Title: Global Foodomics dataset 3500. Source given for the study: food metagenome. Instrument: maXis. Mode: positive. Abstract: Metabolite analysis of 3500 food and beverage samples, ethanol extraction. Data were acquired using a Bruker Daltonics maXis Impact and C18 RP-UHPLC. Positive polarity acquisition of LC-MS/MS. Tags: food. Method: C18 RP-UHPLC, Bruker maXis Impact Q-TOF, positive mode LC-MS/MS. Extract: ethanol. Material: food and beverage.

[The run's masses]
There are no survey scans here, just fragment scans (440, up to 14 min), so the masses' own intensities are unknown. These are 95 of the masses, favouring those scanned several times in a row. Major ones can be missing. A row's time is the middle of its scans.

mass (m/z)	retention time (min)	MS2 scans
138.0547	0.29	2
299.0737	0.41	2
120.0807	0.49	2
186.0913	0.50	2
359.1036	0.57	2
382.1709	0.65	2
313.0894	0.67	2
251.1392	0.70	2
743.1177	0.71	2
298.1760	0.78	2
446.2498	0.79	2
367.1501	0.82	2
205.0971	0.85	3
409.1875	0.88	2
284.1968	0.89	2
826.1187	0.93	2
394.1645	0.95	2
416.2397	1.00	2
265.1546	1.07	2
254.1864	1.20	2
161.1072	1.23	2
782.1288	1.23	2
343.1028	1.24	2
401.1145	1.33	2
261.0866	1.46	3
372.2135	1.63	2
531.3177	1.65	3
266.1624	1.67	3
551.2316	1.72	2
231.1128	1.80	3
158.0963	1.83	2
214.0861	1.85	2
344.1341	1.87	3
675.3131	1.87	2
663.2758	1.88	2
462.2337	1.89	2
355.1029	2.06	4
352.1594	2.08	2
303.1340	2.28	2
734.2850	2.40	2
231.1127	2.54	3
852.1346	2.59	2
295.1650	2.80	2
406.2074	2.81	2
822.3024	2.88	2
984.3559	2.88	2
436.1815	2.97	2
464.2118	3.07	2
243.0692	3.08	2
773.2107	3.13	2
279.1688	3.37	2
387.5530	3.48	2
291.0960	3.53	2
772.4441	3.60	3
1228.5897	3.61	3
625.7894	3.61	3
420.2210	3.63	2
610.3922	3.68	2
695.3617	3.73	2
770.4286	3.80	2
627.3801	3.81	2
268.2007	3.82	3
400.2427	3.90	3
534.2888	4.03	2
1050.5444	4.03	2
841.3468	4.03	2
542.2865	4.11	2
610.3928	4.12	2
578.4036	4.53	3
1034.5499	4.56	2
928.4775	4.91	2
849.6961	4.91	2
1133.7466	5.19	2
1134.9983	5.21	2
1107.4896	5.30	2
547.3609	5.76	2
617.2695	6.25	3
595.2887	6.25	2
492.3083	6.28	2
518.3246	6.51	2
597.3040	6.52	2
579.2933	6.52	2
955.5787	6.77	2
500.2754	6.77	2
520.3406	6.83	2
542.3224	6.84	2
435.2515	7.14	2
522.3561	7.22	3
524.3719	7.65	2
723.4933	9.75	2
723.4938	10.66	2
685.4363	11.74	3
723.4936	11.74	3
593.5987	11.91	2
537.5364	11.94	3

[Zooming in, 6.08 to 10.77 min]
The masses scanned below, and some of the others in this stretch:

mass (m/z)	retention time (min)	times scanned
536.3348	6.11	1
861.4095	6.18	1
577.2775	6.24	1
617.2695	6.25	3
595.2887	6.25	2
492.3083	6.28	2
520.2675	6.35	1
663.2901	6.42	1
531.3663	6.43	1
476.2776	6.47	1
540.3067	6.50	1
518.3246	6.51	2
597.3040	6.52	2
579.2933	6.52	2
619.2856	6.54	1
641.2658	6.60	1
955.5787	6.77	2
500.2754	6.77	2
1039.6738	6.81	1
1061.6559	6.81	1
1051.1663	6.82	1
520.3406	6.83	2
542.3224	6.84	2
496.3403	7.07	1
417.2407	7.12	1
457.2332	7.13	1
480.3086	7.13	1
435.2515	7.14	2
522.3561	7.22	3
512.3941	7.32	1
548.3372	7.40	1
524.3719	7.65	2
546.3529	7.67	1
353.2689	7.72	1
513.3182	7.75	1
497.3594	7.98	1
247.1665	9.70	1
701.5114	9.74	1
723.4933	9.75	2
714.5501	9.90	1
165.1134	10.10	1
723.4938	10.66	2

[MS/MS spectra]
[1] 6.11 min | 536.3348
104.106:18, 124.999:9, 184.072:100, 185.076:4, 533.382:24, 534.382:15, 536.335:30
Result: Likely the lipid PC 18:1 (C26H50NO8P, [M+H]+). Estimated probability 0.86.
Peak formulas, by exact mass:
- 104.106 C5H14NO+
- 124.999 C2H6O4P+
- 184.072 C5H15NO4P+
- 536.335 C26H51NO8P+ precursor

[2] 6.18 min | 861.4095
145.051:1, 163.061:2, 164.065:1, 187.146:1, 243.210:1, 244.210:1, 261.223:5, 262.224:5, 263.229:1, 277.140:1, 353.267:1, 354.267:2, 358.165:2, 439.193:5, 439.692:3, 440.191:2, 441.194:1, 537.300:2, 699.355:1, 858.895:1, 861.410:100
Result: Precursor loses C6H10O5 to 699.355, C12H20O10 to 537.300. No confident formula. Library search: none.

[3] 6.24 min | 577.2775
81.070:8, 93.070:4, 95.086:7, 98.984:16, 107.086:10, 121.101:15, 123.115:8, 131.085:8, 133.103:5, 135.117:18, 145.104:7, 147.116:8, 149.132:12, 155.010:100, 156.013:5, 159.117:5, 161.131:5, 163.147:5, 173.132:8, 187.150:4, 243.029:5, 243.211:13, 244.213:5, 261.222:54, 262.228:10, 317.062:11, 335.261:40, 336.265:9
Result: Best ion formula, uncertain: C27H46O11P+. Estimated probability 0.78.
Peak formulas, by exact mass:
- 81.070 C6H9+
- 93.070 C7H9+
- 95.086 C7H11+
- 98.984 H4O4P+
- 107.086 C8H11+
- 121.101 C9H13+
- 131.085 C10H11+
- 135.117 C10H15+
- 147.116 C11H15+
- 149.132 C11H17+
- 155.010 C3H8O5P+
- 159.117 C12H15+
- 163.147 C12H19+
- 173.132 C13H17+
- 243.029 C13H7O5+
- 243.211 C18H27+
- 261.222 C18H29O+
- 262.228 C18H30O+•
- 317.062 C9H18O10P+

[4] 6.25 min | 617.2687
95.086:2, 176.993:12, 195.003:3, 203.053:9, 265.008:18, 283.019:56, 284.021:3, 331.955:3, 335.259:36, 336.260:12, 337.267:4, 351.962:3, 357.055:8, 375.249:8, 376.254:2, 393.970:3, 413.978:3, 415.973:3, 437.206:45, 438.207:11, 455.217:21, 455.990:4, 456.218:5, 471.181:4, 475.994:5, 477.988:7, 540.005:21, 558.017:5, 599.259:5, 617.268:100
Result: Likely formula C27H47O12P ([M+Na]+, ion C27H47NaO12P+). Estimated probability 0.94.
Peak formulas, by exact mass:
- 95.086 C7H11+
- 176.993 C3H7NaO5P+
- 195.003 C3H9NaO6P+
- 203.053 C6H12NaO6+
- 265.008 C6H11NaO8P+
- 283.019 C6H13NaO9P+
- 335.259 C21H35O3+
- 357.055 C9H19NaO11P+
- 375.249 C21H36NaO4+
- 437.206 C21H35NaO6P+
- 455.217 C21H37NaO7P+
- 599.259 C27H45NaO11P+
- 617.268 C27H47NaO12P+ precursor

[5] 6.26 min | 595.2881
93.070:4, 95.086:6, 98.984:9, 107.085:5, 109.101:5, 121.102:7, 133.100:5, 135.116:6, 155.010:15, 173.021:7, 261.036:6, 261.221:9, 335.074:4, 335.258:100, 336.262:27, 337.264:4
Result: Elutes with scan 4, and together they fit one molecule, C27H47O12P, as [M+Na]+ there and [M+H]+ here. Likely the lipid LPI 18:3 (C27H47O12P, [M+H]+). Estimated probability 0.78.
Peak formulas, by exact mass:
- 93.070 C7H9+
- 95.086 C7H11+
- 98.984 H4O4P+
- 107.085 C8H11+
- 109.101 C8H13+
- 121.102 C9H13+
- 133.100 C10H13+
- 135.116 C10H15+
- 155.010 C3H8O5P+
- 173.021 C3H10O6P+
- 261.036 C6H14O9P+
- 261.221 C18H29O+
- 335.074 C9H20O11P+
- 335.258 C21H35O3+

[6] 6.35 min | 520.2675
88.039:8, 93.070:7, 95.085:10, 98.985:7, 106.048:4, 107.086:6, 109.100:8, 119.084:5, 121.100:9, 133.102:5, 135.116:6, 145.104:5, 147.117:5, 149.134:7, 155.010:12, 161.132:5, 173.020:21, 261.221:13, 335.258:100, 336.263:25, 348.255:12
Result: Likely the lipid LPS 18:3 (C24H42NO9P, [M+H]+). Estimated probability 0.76.
Peak formulas, by exact mass:
- 88.039 C3H6NO2+
- 93.070 C7H9+
- 95.085 C7H11+
- 135.116 C10H15+
- 147.117 C11H15+
- 155.010 C3H8O5P+
- 161.132 C12H17+
- 173.020 C3H10O6P+
- 261.221 C18H29O+
- 335.258 C21H35O3+
- 348.255 C21H34NO3+

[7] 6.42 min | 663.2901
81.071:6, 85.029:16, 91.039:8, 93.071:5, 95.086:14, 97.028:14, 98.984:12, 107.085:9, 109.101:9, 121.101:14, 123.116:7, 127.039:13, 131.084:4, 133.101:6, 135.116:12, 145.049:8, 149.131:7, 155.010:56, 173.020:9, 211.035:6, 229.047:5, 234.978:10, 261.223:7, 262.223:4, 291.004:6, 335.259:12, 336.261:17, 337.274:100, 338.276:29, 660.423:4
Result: Small ions: 135.116 C10H15+, 133.101 C10H13+, 123.116 C9H15+, 121.101 C9H13+, 109.101 C8H13+, 107.085 C8H11+, 95.086 C7H11+, 93.071 C7H9+, 91.039 C3H7O3+, 85.029 C4H5O2+, 81.071 C6H9+. No confident formula. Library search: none.

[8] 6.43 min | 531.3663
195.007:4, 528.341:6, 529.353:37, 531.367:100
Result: Best ion formula, uncertain: C30H52NaO6+. A better scan would help confirm this.

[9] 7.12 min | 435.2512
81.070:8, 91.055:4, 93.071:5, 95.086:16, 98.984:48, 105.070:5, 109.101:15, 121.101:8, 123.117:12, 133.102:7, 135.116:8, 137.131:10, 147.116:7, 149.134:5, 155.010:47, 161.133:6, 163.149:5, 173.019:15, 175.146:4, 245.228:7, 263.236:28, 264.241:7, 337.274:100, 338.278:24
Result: A weak lead: LPA 18:2, C21H39O7P, [M+H]+. Estimated probability 0.58.
Peak formulas, by exact mass:
- 81.070 C6H9+
- 91.055 C7H7+
- 93.071 C7H9+
- 95.086 C7H11+
- 98.984 H4O4P+
- 105.070 C8H9+
- 109.101 C8H13+
- 121.101 C9H13+
- 123.117 C9H15+
- 133.102 C10H13+
- 135.116 C10H15+
- 137.131 C10H17+
- 147.116 C11H15+
- 155.010 C3H8O5P+
- 161.133 C12H17+
- 263.236 C18H31O+
- 337.274 C21H37O3+

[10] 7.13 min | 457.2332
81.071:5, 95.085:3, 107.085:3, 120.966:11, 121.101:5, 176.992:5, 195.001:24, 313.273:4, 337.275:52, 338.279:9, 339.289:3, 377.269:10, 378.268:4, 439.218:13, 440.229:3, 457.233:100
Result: Comes out with scan 9, and together they fit one molecule, C21H39O7P, as [M+H]+ there and [M+Na]+ here. The ion is then C21H39NaO7P+.

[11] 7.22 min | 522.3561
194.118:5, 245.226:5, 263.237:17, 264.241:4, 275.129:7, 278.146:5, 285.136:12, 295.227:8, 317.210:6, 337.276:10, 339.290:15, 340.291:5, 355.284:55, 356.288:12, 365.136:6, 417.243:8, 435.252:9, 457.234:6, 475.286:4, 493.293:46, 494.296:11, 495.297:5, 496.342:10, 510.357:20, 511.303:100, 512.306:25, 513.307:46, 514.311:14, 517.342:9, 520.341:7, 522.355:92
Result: Best ion formula, uncertain: C26H53NO7P+. Much of the strong signal is not assigned to this ion.

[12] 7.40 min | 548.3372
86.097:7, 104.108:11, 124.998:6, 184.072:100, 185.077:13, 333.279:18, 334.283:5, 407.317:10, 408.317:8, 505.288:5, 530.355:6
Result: Ion formula C27H51NO8P+; adduct and structure open. Estimated probability 0.99.
Peak formulas, by exact mass:
- 86.097 C5H12N+
- 184.072 C5H15NO4P+
- 333.279 C22H37O2+
- 407.317 C25H43O4+

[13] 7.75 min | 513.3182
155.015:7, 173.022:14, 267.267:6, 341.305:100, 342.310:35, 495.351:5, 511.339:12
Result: A weak lead: LPG 18:0, C24H49O9P, [M+H]+. A better scan would help confirm this. Estimated probability 0.69.
Peak formulas, by exact mass:
- 267.267 C18H35O+
- 341.305 C21H41O3+

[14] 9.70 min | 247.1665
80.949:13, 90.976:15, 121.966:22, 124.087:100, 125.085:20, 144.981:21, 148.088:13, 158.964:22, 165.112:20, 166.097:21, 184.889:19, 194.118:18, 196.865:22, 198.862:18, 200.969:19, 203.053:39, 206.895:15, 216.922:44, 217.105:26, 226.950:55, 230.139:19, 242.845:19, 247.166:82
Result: Best ion formula, uncertain: C12H19N6+. The call may need more than this one scan. Much of the strong signal is not assigned to this ion.

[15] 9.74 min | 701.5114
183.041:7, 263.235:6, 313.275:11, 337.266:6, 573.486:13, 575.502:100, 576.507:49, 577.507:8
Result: [M+H]+ of C39H73O8P; a weak lead is 1-palmitoyl-2-linoleoyl-glycero-3-phosphoethanol, CCCCCC=CCC=CCCCCCCCC(=O)OC(COC(=O)CCCCCCCCCCCCCCC)COP(=O)(O)OCC or something close to it. Estimated probability 0.54.
Peak formulas, by exact mass:
- 183.041 C5H12O5P+
- 263.235 C18H31O+
- 313.275 C19H37O3+
- 573.486 C37H65O4+
- 575.502 C37H67O4+

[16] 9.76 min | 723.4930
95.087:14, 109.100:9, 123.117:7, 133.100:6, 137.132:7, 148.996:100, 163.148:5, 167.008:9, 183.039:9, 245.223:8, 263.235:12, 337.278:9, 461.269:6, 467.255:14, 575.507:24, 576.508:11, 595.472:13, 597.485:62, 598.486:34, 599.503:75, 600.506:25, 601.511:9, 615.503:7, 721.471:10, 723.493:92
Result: Elutes with scan 15, and together they fit one molecule, C39H73O8P, as [M+H]+ there and [M+Na]+ here. From this scan alone: Best ion formula, uncertain: C41H72O8P+. A better scan would help confirm this.

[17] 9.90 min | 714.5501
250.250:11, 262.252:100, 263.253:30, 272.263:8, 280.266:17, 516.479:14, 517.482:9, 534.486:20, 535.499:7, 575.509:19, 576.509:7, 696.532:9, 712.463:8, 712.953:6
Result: A weak lead: HexCer 34:2;O3, C40H75NO9, [M+H]+. Estimated probability 0.51.
Peak formulas, by exact mass:
- 262.252 C18H32N+
- 516.479 C34H62NO2+
- 517.482 C31H65O5+
- 534.486 C34H64NO3+

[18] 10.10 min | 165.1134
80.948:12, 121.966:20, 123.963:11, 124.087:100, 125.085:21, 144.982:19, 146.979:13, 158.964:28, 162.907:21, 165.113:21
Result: Best ion formula, uncertain: C8H13N4+. Much of the strong signal is not assigned to this ion.

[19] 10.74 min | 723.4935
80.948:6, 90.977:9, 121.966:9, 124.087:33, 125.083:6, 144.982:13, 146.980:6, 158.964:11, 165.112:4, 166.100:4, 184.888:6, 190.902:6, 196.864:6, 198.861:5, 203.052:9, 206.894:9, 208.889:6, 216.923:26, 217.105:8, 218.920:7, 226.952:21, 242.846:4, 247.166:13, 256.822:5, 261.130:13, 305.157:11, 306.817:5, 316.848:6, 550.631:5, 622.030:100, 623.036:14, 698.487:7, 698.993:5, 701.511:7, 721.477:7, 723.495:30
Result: Ion formula C41H72O8P+; adduct and structure open. A better scan would help confirm this. Much of the strong signal is not assigned to this ion.

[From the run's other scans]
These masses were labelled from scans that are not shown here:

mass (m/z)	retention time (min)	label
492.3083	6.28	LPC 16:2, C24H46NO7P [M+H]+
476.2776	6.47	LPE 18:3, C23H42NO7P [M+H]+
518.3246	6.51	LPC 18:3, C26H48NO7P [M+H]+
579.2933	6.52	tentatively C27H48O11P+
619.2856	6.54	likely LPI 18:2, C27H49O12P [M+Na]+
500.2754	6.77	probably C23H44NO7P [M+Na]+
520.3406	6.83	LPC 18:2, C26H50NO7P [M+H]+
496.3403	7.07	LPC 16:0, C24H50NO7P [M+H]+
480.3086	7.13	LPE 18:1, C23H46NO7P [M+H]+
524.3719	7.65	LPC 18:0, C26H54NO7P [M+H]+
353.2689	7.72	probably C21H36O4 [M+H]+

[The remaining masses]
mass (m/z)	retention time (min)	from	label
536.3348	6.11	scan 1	likely PC 18:1, C26H50NO8P [M+H]+
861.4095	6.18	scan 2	unknown
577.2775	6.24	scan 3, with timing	probably [M+H-H2O]+ of the molecule that gives 595.2887 (likely LPI 18:3)
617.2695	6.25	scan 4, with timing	probably [M+Na]+ of the molecule that gives 595.2887 (likely LPI 18:3)
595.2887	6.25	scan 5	likely LPI 18:3, C27H47O12P [M+H]+
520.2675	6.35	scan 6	likely LPS 18:3, C24H42NO9P [M+H]+
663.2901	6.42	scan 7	unknown
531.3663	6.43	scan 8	tentatively C30H52NaO6+
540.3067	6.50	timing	probably [M+Na]+ of the molecule that gives 518.3246 (LPC 18:3)
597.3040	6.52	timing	probably [M+H]+ of the molecule that gives 619.2856 (likely LPI 18:2)
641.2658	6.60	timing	probably [M+2Na-H]+ of the molecule that gives 619.2856 (likely LPI 18:2)
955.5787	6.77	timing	probably [2M+H]+ of the molecule that gives 500.2754 (C23H44NO7P)
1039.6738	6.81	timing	probably [2M+H]+ of the molecule that gives 520.3406 (LPC 18:2)
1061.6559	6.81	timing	probably [2M+Na]+ of the molecule that gives 520.3406 (LPC 18:2)
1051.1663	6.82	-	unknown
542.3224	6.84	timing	probably [M+Na]+ of the molecule that gives 520.3406 (LPC 18:2)
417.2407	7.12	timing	probably [M+H-H2O]+ of the molecule that gives 435.2515 (tentatively LPA 18:2)
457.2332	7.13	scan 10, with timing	probably [M+Na]+ of the molecule that gives 435.2515 (tentatively LPA 18:2)
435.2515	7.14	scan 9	tentatively LPA 18:2, C21H39O7P [M+H]+
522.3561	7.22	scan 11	tentatively C26H53NO7P+ (the spectrum may be mixed)
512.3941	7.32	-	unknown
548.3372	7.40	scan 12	C27H51NO8P+
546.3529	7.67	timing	probably [M+Na]+ of the molecule that gives 524.3719 (LPC 18:0)
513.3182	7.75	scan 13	tentatively LPG 18:0, C24H49O9P [M+H]+
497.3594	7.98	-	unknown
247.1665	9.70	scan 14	tentatively C12H19N6+ (the spectrum may be mixed)
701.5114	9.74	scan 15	tentatively 1-palmitoyl-2-linoleoyl-glycero-3-phosphoethanol or an isomer, C39H73O8P [M+H]+
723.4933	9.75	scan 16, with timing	tentatively C41H72O8P+, though it may just be [M+Na]+ of the molecule that gives 701.5114 (C39H73O8P)
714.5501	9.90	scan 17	tentatively HexCer 34:2;O3, C40H75NO9 [M+H]+
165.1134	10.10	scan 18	tentatively C8H13N4+ (the spectrum may be mixed)
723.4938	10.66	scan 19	probably C41H72O8P+ (the spectrum may be mixed)

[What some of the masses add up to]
- At 6.25 min, 3 masses probably come from one molecule, likely LPI 18:3 (C27H47O12P): 595.2887 [M+H]+, 617.2695 [M+Na]+ and 577.2775 [M+H-H2O]+.
- At 6.51 min, 2 masses probably come from one molecule, LPC 18:3 (C26H48NO7P): 518.3246 [M+H]+ and 540.3067 [M+Na]+.
- At 6.54 min, 3 masses probably come from one molecule, likely LPI 18:2 (C27H49O12P): 619.2856 [M+Na]+, 597.3040 [M+H]+ and 641.2658 [M+2Na-H]+.
- At 6.77 min, 2 masses probably come from one molecule, C23H44NO7P: 500.2754 [M+Na]+ and 955.5787 [2M+H]+.
- At 6.83 min, 4 masses probably come from one molecule, LPC 18:2 (C26H50NO7P): 520.3406 [M+H]+, 542.3224 [M+Na]+, 1039.6738 [2M+H]+ and 1061.6559 [2M+Na]+.
- At 7.14 min, 3 masses probably come from one molecule, tentatively LPA 18:2 (C21H39O7P): 435.2515 [M+H]+, 457.2332 [M+Na]+ and 417.2407 [M+H-H2O]+.
- At 7.65 min, 2 masses probably come from one molecule, LPC 18:0 (C26H54NO7P): 524.3719 [M+H]+ and 546.3529 [M+Na]+.